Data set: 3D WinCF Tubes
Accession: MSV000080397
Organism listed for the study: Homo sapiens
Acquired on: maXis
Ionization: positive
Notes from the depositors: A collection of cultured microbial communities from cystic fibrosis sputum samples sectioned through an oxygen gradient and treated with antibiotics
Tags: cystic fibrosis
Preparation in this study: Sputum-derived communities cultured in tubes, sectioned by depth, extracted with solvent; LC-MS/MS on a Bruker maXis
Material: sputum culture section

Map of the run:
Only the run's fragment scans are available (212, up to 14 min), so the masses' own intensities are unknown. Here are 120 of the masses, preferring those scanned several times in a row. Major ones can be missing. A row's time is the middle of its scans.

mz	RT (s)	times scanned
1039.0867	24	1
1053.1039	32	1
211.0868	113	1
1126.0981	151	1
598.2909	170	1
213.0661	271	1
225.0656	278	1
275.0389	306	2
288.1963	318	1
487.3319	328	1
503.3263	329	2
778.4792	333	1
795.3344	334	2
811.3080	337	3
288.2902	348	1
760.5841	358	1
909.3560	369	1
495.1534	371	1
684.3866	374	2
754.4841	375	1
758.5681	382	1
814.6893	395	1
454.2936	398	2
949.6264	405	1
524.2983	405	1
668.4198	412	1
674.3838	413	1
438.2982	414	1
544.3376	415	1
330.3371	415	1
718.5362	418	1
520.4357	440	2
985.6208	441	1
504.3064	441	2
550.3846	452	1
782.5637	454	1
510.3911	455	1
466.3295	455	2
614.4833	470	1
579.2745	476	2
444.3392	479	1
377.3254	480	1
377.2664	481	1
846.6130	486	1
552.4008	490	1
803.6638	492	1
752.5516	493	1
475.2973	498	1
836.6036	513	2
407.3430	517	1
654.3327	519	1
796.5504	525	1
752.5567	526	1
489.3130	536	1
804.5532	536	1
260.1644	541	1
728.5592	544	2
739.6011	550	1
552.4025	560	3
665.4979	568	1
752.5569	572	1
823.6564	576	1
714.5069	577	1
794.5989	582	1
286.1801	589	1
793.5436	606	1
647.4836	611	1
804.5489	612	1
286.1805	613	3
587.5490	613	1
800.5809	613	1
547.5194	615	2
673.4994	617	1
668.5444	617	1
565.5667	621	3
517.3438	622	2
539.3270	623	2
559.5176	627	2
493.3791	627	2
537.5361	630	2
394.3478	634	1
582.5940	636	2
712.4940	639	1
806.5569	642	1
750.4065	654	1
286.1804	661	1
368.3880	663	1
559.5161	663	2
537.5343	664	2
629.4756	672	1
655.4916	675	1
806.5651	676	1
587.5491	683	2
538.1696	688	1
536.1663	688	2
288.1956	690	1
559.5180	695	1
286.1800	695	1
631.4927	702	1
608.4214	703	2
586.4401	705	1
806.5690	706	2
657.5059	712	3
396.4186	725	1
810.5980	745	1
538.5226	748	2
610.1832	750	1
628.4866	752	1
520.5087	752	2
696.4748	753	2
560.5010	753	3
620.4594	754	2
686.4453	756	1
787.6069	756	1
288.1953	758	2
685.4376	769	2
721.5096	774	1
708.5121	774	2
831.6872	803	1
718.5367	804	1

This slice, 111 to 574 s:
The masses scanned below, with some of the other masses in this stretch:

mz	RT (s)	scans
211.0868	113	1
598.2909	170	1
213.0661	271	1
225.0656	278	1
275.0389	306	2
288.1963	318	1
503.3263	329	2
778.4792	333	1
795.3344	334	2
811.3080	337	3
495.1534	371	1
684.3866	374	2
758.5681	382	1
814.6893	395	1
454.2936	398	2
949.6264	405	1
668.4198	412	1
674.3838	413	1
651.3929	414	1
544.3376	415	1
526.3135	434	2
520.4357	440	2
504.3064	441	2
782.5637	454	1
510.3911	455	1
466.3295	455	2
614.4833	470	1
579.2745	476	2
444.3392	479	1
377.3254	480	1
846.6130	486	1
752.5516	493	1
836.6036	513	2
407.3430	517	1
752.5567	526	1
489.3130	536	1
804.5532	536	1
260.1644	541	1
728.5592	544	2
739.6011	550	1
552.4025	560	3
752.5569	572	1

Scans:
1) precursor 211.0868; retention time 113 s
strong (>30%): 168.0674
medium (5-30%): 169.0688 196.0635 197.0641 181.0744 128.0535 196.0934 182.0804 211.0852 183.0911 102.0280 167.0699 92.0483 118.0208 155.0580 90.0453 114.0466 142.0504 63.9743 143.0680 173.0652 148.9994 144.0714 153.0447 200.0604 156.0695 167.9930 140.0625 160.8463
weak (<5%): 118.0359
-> Ion C13H11N2O+, likely [M+H]+ of C13H10N2O; structure open.
Fragment ions:
  92.0483 C6H6N+
  181.0744 C12H9N2+ (loss of CH2O)
  183.0911 C12H11N2+ (loss of CO)
  211.0852 C13H11N2O+ precursor
Structure candidates, most likely first:
  Pyocyanin, C[n+]1c2ccccc2nc2c([O-])cccc21 as [M+H]+, p=25%
  C[n+]1c2ccccc2nc2cc(O)ccc21 as [M]+, p=13%
  2-Methoxyphenazine, COc1ccc2nc3ccccc3nc2c1 as [M+H]+, p=5%
  not listed, p=57%

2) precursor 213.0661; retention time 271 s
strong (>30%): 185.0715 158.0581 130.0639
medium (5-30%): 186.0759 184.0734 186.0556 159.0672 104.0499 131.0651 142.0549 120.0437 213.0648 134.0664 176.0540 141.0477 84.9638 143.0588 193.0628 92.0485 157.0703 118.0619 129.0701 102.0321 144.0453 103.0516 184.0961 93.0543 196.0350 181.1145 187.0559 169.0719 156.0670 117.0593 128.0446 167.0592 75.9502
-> Tentatively 2-Amino-3H-phenoxazin-3-one, Nc1cc2nc3ccccc3oc-2cc1=O (C12H8N2O2, [M+H]+). Some main peaks are unassigned, so the spectrum may be mixed.

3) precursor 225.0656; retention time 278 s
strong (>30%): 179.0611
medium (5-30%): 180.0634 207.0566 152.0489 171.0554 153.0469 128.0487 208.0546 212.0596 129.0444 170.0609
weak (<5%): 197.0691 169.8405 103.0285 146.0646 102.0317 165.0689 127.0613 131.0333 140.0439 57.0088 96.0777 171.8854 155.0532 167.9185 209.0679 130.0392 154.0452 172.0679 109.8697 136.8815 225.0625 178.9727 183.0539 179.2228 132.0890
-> Likely phenazine-1-carboxylic acid, O=C(O)c1cccc2nc3ccccc3nc12 (C13H8N2O2, [M+H]+). Likely class: Diazanaphthalenes.
Fragment ions:
  128.0487 C9H6N+ (loss of C4H3NO2)
  129.0444 C8H5N2+ (loss of C5H4O2)
  152.0489 C11H6N+ (loss of C2H3NO2)
  170.0609 C11H8NO+ (loss of C2HNO)
  171.0554 C10H7N2O+ (loss of C3H2O)
  179.0611 C12H7N2+ (loss of CH2O2)
  197.0691 C12H9N2O+ (loss of CO)
  225.0625 C13H9N2O2+ precursor
Structure candidates for C13H8N2O2 [M+H]+, most likely first:
  phenazine-1-carboxylic acid, O=C(O)c1cccc2nc3ccccc3nc12, p=88%
  not listed, p=12%

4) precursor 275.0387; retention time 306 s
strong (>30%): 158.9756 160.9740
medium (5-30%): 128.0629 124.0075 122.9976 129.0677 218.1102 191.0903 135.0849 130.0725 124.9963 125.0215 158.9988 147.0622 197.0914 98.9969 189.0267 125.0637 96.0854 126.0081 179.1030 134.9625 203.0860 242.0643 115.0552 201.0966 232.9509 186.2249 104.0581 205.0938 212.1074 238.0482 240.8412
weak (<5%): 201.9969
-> Tentative composition C16H13Cl2+. Some main peaks are unassigned, so the spectrum may be mixed.

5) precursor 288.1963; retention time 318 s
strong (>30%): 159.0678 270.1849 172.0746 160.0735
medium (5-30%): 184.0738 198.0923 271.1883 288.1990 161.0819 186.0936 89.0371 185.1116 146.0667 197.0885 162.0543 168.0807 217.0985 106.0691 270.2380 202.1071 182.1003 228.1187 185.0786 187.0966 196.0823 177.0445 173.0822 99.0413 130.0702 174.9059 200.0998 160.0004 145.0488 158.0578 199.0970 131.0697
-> Tentative composition C18H26NO2+. Some main peaks are unassigned, so the spectrum may be mixed.

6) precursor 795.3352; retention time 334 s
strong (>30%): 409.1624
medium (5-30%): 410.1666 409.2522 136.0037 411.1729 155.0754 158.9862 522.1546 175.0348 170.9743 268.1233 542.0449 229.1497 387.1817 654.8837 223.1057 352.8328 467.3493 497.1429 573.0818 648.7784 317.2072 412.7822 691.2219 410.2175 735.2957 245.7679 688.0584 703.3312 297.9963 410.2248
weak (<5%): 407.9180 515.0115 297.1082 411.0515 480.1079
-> Tentative composition C44H52NaO12+. This ion alone may not settle the call.
Fragment ions:
  175.0348 C8H8NaO3+
  297.1082 C16H18NaO4+

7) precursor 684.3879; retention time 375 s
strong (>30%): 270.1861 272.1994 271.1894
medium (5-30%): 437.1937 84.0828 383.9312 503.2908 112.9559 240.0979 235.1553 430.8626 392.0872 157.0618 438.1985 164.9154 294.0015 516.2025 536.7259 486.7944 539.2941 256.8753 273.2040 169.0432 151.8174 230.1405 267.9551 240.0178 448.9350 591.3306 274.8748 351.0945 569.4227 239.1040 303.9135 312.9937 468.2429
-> Candidate ion formulas, none certain: C42H54NO7+, score 0.10.

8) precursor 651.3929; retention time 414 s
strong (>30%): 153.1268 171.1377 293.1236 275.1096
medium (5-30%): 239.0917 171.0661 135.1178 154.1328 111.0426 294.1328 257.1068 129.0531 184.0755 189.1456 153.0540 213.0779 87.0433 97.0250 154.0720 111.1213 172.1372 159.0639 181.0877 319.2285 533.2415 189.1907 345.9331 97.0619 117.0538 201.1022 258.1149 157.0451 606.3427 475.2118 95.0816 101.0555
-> Ion C32H59O13+, likely [M+H]+ of C32H58O13; structure open. Likely class: Fatty Acyls.
Fragment ions:
  87.0433 C4H7O2+
  111.0426 C6H7O2+
  117.0538 C5H9O3+
  129.0531 C6H9O3+
  153.0540 C8H9O3+
  153.1268 C10H17O+
  159.0639 C7H11O4+
  171.0661 C8H11O4+
  171.1377 C10H19O2+
  239.0917 C12H15O5+
  275.1096 C12H19O7+
  293.1236 C12H21O8+
  319.2285 C20H31O3+
Structure candidates for C32H58O13 [M+H]+, most likely first:
  Rha-Rha-C10-C10, CCCCCCCC(CC(=O)O)OC(=O)CC(CCCCCCC)OC1OC(C)C(O)C(O)C1OC1OC(C)C(O)C(O)C1O, p=49%
  CCCCCCCC(CC(=O)O)OC(=O)CC(CCCCCCC)OC1OC(C)C(O)C(OC2OC(C)C(O)C(O)C2O)C1O, p=8%
  not listed, p=43%

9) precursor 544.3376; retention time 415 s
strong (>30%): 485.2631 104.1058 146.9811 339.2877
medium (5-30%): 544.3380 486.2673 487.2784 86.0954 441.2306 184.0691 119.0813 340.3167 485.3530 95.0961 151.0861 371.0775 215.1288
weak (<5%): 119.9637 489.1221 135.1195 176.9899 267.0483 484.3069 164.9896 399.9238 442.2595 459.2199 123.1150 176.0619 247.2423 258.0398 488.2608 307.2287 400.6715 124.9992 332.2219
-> Ion C26H52NNaO7P+, likely [M+Na]+ of C26H52NO7P; structure open. Likely class: Glycerophospholipids.
Fragment ions:
  86.0954 C5H12N+
  104.1058 C5H14NO+
  146.9811 C2H5NaO4P+
  215.1288 C11H19O4+
  485.2631 C23H43NaO7P+ (loss of C3H9N)
  487.2784 C23H45NaO7P+ (loss of C3H7N)
  544.3380 C26H52NNaO7P+ precursor

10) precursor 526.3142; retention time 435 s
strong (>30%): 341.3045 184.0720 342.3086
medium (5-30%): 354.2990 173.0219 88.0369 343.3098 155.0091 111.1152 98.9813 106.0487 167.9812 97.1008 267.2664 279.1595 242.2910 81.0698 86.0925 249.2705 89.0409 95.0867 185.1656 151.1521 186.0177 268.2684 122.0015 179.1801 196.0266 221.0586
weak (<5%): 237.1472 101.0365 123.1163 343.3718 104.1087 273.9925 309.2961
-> A weak lead: LPS 18:0, C24H48NO9P, [M+H]+.
Fragment ions:
  81.0698 C6H9+
  97.1008 C7H13+
  106.0487 C3H8NO3+
  111.1152 C8H15+
  123.1163 C9H15+
  155.0091 C3H8O5P+
  179.1801 C13H23+
  221.0586 C15H9O2+
  237.1472 C14H21O3+
  267.2664 C18H35O+
  279.1595 C16H23O4+
  341.3045 C21H41O3+
  354.2990 C21H40NO3+

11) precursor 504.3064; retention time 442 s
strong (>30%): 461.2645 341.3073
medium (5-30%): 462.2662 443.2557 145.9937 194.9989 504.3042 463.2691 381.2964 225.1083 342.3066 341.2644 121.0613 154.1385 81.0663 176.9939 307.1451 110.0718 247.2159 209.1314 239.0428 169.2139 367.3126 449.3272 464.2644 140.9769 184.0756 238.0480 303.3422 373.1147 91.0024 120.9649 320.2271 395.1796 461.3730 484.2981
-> A weak lead: LPE 18:0, C23H48NO7P, [M+Na]+.
Fragment ions:
  91.0024 C2H3O4+
  121.0613 C6H10NaO+
  209.1314 C16H17+
  225.1083 C10H18NaO4+
  381.2964 C21H42NaO4+
  443.2557 C21H41NaO6P+ (loss of C2H7NO)
  461.2645 C21H43NaO7P+ (loss of C2H5N)
  504.3042 C23H48NNaO7P+ precursor

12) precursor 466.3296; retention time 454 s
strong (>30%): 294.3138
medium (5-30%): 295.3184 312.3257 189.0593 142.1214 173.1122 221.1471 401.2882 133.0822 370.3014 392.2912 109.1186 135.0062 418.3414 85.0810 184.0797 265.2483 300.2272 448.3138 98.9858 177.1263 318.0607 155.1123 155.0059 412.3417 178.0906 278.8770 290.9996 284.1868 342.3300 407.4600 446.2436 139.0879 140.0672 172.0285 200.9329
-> A weak lead: LPE O-18:1, C23H48NO6P, [M+H]+.
Fragment ions:
  142.1214 C8H16NO+
  177.1263 C12H17O+
  294.3138 C20H40N+
  312.3257 C20H42NO+
  392.2912 C20H43NO4P+ (loss of C3H6O2)
  448.3138 C23H47NO5P+ (loss of H2O)

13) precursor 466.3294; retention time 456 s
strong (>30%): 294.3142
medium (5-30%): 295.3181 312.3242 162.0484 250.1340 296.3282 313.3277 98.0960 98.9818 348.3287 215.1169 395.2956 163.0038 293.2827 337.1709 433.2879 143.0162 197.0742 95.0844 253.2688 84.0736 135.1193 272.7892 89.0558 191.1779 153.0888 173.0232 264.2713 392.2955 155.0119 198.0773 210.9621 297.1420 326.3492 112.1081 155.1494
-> Composition C23H49NO6P+; not identified further. Likely class: Glycerophospholipids.
Fragment ions:
  95.0844 C7H11+
  98.0960 C6H12N+
  191.1779 C14H23+
  293.2827 C20H37O+
  294.3142 C20H40N+
  296.3282 C20H42N+
  312.3242 C20H42NO+

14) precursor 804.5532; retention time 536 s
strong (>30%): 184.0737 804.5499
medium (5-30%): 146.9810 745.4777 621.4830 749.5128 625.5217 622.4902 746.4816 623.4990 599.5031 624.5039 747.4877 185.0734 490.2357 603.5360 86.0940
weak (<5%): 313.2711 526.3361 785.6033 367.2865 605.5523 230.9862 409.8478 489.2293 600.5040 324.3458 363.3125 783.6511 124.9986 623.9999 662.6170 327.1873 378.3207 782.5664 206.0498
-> Composition C44H80NNaO8P+; not identified further. Likely class: Glycerophospholipids.
Fragment ions:
  146.9810 C2H5NaO4P+
  313.2711 C19H37O3+
  603.5360 C39H71O4+
  745.4777 C41H71NaO8P+ (loss of C3H9N)
  747.4877 C41H73NaO8P+ (loss of C3H7N)
  804.5499 C44H80NNaO8P+ precursor

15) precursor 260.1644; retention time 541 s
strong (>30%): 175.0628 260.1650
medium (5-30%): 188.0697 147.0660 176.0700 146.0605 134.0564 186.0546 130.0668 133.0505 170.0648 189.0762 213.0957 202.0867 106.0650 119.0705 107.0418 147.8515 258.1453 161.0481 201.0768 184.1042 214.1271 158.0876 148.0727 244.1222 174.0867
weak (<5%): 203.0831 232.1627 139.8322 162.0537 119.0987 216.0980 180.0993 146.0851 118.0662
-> Ion C16H22NO2+, likely [M+H]+ of C16H21NO2; structure open.
Fragment ions:
  106.0650 C7H8N+
  146.0605 C9H8NO+
  162.0537 C9H8NO2+ (loss of C7H14)
  176.0700 C10H10NO2+ (loss of C6H12)
  188.0697 C11H10NO2+ (loss of C5H12)
  202.0867 C12H12NO2+ (loss of C4H10)
  260.1650 C16H22NO2+ precursor
Structure candidates for C16H21NO2 [M+H]+, most likely first:
  2-heptyl-3-hydroxy-4(1H)-Quinolone, CCCCCCCc1nc2ccccc2c(O)c1O, p=18%
  not listed, p=82%

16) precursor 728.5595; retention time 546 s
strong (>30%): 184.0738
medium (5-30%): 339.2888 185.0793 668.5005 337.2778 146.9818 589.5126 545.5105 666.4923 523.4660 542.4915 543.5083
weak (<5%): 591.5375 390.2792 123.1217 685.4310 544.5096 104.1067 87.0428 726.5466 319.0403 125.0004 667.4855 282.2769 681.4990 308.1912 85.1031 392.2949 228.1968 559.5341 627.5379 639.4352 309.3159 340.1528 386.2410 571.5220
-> Ion C41H79NO7P+, likely [M+H]+ of C41H78NO7P; structure open. Likely class: Glycerophospholipids.
Fragment ions:
  87.0428 C4H7O2+
  104.1067 C5H14NO+
  339.2888 C21H39O3+
  390.2792 C27H36NO+
  542.4915 C36H64NO2+
  544.5096 C36H66NO2+
  591.5375 C38H71O4+
  668.5005 C38H71NO6P+ (loss of C3H8O)

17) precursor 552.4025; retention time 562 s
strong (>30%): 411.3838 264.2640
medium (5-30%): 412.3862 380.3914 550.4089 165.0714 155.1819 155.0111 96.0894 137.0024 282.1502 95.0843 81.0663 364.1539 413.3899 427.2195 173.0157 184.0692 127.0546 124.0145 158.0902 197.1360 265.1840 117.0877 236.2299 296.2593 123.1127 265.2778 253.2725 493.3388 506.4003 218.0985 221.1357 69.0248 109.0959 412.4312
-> Tentative composition C28H59NO7P+.

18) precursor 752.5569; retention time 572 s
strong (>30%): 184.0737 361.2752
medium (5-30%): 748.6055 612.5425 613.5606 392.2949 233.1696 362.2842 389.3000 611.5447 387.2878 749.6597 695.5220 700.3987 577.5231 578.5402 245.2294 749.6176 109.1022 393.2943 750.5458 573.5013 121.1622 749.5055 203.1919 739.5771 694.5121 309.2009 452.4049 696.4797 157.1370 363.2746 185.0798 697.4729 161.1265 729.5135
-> Tentative composition C43H79NO7P+. Likely class: Glycerophospholipids.
Fragment ions:
  109.1022 C8H13+
  362.2842 C26H36N+
  387.2878 C25H39O3+
  392.2949 C27H38NO+
  452.4049 C28H54NO3+
  612.5425 C37H75NO3P+
  694.5121 C40H73NO6P+ (loss of C3H6O)

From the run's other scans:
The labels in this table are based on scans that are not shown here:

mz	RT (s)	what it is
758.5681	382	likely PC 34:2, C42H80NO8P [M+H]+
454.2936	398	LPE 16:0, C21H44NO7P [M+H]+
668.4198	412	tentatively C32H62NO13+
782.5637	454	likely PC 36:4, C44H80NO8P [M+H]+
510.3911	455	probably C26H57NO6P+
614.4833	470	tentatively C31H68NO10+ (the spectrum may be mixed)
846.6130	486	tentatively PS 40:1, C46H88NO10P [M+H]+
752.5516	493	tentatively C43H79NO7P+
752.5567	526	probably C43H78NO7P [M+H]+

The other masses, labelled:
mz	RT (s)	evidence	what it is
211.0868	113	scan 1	probably C13H10N2O [M+H]+
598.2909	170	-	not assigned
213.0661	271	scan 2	tentatively 2-Amino-3H-phenoxazin-3-one, C12H8N2O2 [M+H]+ (the spectrum may be mixed)
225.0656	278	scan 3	likely phenazine-1-carboxylic acid, C13H8N2O2 [M+H]+
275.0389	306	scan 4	tentatively C16H13Cl2+ (the spectrum may be mixed)
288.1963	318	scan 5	tentatively C18H26NO2+ (the spectrum may be mixed)
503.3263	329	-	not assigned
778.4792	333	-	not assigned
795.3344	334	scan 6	tentatively C44H52NaO12+
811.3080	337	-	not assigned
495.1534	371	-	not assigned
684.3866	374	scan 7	not assigned
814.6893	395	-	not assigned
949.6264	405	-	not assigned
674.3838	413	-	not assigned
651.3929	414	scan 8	probably C32H58O13 [M+H]+
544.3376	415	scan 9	probably C26H52NO7P [M+Na]+
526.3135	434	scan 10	tentatively LPS 18:0, C24H48NO9P [M+H]+
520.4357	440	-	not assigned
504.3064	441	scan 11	tentatively LPE 18:0, C23H48NO7P [M+Na]+
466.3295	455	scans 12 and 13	tentatively LPE O-18:1, C23H48NO6P [M+H]+
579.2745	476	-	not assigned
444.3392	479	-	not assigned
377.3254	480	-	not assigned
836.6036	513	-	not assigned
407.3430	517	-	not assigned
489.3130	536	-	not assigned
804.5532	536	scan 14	C44H80NNaO8P+
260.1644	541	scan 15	probably C16H21NO2 [M+H]+
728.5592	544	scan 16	probably C41H78NO7P [M+H]+
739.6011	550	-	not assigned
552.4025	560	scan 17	tentatively C28H59NO7P+
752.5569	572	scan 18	tentatively C43H79NO7P+